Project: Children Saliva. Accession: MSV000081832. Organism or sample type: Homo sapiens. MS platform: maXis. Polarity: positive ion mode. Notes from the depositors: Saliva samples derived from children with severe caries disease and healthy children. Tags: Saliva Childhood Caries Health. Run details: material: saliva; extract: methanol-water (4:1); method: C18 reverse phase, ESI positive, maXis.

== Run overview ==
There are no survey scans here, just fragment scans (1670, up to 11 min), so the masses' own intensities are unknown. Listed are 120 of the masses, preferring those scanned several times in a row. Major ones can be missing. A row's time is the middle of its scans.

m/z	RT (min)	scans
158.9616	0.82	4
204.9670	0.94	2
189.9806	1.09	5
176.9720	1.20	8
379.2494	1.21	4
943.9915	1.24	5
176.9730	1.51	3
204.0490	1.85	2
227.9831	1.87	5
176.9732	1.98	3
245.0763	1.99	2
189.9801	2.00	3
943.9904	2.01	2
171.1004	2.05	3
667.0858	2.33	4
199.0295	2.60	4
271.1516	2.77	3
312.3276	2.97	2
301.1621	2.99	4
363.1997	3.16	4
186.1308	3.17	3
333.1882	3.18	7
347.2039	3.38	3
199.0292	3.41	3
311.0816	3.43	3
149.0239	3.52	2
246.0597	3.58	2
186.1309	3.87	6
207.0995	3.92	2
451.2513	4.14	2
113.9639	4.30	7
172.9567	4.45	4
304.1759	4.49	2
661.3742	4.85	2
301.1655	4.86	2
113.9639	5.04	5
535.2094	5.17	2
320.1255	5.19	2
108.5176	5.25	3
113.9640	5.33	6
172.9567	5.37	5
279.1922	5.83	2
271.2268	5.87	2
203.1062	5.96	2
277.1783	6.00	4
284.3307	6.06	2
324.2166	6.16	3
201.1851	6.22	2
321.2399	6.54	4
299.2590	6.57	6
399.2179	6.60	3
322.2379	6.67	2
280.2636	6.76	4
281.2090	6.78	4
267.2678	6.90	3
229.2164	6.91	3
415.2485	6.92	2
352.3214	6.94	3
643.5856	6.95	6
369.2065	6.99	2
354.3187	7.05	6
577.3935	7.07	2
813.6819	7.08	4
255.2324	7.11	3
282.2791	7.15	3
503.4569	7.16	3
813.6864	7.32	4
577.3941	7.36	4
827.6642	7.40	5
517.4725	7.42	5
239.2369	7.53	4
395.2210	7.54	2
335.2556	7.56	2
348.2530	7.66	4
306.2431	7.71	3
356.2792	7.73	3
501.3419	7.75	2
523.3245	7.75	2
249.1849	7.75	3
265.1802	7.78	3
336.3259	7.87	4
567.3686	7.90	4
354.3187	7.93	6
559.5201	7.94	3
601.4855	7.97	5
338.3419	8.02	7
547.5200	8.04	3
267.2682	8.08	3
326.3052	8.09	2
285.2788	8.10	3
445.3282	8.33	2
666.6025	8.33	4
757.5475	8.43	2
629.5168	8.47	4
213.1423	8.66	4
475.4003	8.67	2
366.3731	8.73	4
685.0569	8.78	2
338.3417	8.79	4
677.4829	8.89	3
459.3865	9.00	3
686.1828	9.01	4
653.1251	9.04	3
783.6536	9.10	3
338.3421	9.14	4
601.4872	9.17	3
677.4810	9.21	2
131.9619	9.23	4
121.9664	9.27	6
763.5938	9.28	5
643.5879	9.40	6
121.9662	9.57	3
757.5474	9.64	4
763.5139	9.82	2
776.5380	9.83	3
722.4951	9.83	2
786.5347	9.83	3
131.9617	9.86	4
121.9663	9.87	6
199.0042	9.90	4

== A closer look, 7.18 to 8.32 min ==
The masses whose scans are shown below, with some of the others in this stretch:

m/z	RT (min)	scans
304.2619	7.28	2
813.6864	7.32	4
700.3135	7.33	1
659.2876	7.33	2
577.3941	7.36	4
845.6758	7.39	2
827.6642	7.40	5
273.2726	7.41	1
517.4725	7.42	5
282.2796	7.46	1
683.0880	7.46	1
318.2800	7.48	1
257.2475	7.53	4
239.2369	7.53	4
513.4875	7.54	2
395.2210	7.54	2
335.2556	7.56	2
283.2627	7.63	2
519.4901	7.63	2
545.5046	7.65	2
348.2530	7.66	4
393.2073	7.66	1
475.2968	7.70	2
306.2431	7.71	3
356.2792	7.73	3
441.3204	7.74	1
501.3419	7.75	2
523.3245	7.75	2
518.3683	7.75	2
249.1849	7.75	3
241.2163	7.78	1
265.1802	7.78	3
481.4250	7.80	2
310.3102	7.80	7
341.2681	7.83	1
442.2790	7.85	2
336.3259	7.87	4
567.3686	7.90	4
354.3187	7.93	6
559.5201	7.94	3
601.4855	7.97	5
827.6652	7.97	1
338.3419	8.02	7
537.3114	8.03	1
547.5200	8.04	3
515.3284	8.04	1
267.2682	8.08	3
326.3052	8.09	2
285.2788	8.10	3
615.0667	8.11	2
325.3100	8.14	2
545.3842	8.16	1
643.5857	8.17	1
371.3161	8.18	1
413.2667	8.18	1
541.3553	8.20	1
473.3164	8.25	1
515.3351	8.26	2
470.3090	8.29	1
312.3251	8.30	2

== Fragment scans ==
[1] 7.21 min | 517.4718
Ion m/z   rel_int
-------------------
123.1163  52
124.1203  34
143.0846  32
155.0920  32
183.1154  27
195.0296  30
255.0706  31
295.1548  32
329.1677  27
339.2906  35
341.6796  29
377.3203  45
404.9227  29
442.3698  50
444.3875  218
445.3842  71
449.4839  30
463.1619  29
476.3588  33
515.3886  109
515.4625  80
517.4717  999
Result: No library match. Formula: undetermined. Fragments with one fitting formula: 155.0920 C6H11N4O+, 123.1163 C9H15+.

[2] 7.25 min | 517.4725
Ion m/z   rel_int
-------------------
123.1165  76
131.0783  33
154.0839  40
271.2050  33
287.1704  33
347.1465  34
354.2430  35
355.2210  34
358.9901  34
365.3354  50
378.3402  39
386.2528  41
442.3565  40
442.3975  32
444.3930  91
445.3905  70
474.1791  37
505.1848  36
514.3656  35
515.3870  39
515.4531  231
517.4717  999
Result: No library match. Ranked ion formulas (unconfirmed): C33H61N2O2+ 0.14. Fragments with one fitting formula: 123.1165 C9H15+.

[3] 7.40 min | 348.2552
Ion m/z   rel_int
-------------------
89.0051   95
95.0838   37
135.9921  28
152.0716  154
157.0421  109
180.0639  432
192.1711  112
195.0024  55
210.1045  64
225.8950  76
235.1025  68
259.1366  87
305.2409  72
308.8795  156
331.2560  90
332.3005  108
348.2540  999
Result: Tentative composition C21H34NO3+. A better scan would help confirm this.

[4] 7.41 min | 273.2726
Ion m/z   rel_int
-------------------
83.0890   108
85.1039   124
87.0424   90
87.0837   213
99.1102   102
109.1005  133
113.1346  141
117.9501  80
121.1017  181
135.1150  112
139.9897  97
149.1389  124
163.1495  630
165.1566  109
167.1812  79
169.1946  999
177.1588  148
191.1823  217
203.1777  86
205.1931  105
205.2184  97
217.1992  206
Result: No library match. Formula: undetermined.

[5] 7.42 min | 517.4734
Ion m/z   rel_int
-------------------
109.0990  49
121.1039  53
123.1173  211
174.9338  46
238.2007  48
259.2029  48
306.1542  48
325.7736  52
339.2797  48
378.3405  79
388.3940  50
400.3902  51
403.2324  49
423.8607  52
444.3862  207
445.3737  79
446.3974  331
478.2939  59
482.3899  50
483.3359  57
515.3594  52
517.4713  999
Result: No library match. Ranked ion formulas (unconfirmed): C33H61N2O2+ 0.15. Fragments with one fitting formula: 123.1173 C9H15+.

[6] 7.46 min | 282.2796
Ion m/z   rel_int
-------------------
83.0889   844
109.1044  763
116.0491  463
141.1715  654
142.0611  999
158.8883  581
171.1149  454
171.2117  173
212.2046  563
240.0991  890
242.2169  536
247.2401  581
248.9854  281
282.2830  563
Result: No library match. Formula: undetermined. Fragments with one fitting formula: 171.2117 C12H27+.

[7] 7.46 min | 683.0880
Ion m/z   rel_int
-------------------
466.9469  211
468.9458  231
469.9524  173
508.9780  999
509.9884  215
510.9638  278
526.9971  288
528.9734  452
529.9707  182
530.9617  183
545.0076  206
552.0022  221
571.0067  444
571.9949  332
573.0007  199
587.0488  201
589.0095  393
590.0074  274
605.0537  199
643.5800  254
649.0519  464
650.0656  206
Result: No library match. Ranked ion formulas (unconfirmed): C26H23N2O20+ 0.08.

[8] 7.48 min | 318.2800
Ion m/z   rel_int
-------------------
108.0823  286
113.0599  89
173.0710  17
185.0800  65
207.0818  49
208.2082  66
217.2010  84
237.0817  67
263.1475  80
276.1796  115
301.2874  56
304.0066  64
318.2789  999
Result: Tentative composition C21H36NO+.

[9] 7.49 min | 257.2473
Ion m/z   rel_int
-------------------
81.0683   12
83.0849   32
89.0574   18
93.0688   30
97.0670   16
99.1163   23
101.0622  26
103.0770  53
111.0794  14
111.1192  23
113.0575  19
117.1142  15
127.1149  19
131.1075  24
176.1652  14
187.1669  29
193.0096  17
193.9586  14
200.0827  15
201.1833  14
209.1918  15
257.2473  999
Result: Composition C16H33O2+; not identified further. Possibly formed in the source.

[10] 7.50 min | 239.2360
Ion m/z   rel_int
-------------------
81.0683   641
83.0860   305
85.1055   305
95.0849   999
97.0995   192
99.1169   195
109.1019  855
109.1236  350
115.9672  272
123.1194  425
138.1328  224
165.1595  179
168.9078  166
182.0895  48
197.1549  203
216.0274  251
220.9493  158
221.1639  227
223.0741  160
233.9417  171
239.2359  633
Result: Tentative composition C16H31O+. Possibly formed in the source. Some main peaks are unassigned, so the spectrum may be mixed.

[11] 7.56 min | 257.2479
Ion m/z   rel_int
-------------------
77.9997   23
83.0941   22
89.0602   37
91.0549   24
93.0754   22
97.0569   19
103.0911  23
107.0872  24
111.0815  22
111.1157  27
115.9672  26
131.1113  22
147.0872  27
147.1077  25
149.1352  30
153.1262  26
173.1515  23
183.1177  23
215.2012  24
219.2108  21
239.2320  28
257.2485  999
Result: Tentative composition C16H33O2+. Possibly formed in the source.

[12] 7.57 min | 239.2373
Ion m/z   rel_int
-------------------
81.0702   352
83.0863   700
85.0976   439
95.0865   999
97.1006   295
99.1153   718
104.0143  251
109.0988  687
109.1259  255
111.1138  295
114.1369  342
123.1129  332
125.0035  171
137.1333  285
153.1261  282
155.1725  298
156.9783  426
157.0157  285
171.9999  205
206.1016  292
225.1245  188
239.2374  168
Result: Composition C16H31O+; not identified further. Possibly formed in the source. Some main peaks are unassigned, so the spectrum may be mixed.

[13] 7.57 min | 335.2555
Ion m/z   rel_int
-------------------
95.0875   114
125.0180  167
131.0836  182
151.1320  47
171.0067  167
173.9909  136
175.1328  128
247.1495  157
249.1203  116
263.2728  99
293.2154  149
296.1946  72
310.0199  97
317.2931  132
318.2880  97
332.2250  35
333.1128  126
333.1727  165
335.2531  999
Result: Composition C19H36NaO3+; not identified further. Another ion of the same compound would help confirm this.

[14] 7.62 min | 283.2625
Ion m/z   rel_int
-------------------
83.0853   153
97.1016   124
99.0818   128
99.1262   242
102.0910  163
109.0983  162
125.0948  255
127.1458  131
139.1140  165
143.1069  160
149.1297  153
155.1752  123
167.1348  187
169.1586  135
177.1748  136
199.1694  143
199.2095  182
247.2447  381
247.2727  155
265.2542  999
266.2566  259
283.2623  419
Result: Composition C18H35O2+; not identified further.

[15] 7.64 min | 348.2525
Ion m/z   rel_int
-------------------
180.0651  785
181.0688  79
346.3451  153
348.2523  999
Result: Composition C21H34NO3+; not identified further.
Peak assignments: 348.2523 precursor; 180.0651 C9H10NO3+

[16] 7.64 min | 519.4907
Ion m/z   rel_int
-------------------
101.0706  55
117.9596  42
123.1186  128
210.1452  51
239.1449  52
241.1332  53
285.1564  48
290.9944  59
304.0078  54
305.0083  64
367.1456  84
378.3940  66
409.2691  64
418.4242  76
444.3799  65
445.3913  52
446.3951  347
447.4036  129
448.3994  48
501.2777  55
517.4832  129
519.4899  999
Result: Tentative composition C33H63N2O2+. A better scan would help confirm this.

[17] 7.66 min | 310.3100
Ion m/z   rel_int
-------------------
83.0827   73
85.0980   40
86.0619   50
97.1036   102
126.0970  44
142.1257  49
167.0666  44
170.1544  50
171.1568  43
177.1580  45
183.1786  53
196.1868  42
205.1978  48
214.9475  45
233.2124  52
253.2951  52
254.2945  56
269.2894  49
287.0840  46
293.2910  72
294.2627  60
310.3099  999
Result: Tentative composition C20H40NO+.

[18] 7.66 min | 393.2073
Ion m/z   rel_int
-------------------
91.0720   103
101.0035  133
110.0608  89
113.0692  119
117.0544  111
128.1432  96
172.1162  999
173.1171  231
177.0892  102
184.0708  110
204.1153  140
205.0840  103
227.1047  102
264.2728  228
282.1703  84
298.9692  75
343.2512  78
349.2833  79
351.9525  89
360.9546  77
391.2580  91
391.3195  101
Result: Tentative composition C18H37N2OS3+. A better scan would help confirm this. Some main peaks are unassigned, so the spectrum may be mixed.

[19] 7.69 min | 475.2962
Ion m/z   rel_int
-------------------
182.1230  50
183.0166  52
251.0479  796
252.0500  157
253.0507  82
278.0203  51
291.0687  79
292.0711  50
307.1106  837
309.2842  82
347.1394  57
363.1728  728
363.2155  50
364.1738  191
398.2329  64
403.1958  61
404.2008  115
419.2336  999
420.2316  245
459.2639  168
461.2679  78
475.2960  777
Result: Likely formula C28H43O4P ([M+H]+, ion C28H44O4P+).
Structure candidates for C28H43O4P [M+H]+, most likely first: bis(2,4-ditert-butylphenyl) hydrogen phosphate, CC(C)(C)c1ccc(OP(=O)(O)Oc2ccc(C(C)(C)C)cc2C(C)(C)C)c(C(C)(C)C)c1 0.46; something else 0.54
Peak assignments: 475.2960 precursor; 459.2639 C27H40O4P+ loss of CH4; 419.2336 C24H36O4P+ loss of C4H8; 363.1728 C20H28O4P+; 347.1394 C19H24O4P+; 307.1106 C16H20O4P+

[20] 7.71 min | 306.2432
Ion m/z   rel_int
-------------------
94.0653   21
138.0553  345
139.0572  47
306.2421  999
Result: Composition C19H32NO2+; not identified further.
Peak assignments: 306.2421 precursor; 138.0553 C7H8NO2+; 94.0653 C6H8N+

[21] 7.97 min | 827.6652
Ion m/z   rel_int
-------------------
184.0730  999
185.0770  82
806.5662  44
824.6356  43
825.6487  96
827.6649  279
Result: Tentative composition C47H92N2O7P+.
Peak assignments: 827.6649 precursor; 184.0730 C5H15NO4P+

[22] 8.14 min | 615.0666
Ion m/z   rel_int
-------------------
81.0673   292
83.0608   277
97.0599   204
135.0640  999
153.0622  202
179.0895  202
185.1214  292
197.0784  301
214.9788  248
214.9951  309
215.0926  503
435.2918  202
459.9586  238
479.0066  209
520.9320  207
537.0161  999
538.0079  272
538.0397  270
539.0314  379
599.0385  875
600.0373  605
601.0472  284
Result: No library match. Formula: undetermined. Precursor loses C6H6 to 537.0161. Fragments with one fitting formula: 83.0608 C4H7N2+.

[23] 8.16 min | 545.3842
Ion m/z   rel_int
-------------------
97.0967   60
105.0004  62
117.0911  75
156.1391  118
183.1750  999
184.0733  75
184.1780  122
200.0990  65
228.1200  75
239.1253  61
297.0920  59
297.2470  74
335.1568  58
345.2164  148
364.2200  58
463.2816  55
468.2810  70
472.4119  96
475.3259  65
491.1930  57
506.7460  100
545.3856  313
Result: Tentative composition C33H53O6+. Another ion of the same compound would help confirm this.
Peak assignments: 545.3856 precursor; 183.1750 C12H23O+; 117.0911 C6H13O2+

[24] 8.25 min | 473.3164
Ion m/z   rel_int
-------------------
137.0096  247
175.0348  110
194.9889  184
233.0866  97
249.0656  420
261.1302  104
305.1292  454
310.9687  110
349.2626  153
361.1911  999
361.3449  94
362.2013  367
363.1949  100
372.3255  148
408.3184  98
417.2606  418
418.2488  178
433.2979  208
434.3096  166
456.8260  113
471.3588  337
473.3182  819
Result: Tentative composition C31H41N2O2+.
Peak assignments: 473.3182 precursor; 433.2979 C29H39NO2+•; 362.2013 C28H26+•; 361.1911 C23H25N2O2+; 349.2626 C24H33N2+; 305.1292 C19H17N2O2+; 249.0656 C15H9N2O2+

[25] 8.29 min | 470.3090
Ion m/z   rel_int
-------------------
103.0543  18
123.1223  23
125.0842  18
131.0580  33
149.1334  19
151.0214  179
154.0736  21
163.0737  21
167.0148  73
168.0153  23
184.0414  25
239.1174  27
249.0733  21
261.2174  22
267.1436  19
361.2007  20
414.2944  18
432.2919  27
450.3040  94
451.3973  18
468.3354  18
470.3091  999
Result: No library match. Formula: undetermined. Precursor loses HF to 450.3040. Fragments with one fitting formula: 149.1334 C11H17+, 103.0543 C8H7+.

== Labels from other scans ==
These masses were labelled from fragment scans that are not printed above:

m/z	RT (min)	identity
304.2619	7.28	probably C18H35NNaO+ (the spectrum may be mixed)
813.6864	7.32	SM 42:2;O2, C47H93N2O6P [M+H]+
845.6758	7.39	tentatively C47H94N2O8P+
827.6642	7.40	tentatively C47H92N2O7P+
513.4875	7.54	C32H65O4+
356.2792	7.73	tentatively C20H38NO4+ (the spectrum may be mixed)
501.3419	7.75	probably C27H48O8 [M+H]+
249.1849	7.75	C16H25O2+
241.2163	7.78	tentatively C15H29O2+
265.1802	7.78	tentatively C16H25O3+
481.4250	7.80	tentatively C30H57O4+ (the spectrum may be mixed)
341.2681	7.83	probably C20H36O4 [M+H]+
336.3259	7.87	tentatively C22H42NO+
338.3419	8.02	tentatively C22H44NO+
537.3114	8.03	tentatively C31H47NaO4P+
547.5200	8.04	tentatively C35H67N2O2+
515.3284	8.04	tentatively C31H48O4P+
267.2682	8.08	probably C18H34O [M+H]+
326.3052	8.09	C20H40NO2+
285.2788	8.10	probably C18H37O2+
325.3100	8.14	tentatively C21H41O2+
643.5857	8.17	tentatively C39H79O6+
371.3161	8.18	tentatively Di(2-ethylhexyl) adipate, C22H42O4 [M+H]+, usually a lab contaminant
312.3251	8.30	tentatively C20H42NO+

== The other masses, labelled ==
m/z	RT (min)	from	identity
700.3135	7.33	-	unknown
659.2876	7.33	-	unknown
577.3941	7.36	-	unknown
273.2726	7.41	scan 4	unknown
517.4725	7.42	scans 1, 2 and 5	unknown
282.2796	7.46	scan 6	unknown
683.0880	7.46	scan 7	unknown
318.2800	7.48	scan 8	tentatively C21H36NO+
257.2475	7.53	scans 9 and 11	probably C16H33O2+
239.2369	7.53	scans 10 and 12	tentatively C16H31O+ (the spectrum may be mixed)
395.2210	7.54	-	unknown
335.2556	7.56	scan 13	probably C19H36NaO3+
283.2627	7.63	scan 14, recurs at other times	probably C18H35O2+ (perhaps background, or a peak's tail)
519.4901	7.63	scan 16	tentatively C33H63N2O2+
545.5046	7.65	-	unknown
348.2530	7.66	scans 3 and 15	tentatively C21H34NO3+
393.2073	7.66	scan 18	tentatively C18H37N2OS3+ (the spectrum may be mixed)
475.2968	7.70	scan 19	probably C28H43O4P [M+H]+
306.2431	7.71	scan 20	C19H32NO2+
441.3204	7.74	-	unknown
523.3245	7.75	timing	probably [M+Na]+ of the molecule that gives 501.3419 (C27H48O8)
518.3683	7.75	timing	probably [M+NH4]+ of the molecule that gives 501.3419 (C27H48O8)
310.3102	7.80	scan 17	tentatively C20H40NO+
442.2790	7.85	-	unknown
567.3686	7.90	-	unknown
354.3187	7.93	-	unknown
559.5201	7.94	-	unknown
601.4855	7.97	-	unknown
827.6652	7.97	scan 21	tentatively C47H92N2O7P+
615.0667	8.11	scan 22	unknown
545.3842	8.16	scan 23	tentatively C33H53O6+
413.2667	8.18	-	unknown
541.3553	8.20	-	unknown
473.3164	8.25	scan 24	tentatively C31H41N2O2+
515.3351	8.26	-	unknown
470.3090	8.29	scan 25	unknown

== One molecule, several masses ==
- At 7.75 min, 3 masses probably come from one molecule, C27H48O8: 501.3419 [M+H]+, 523.3245 [M+Na]+ and 518.3683 [M+NH4]+.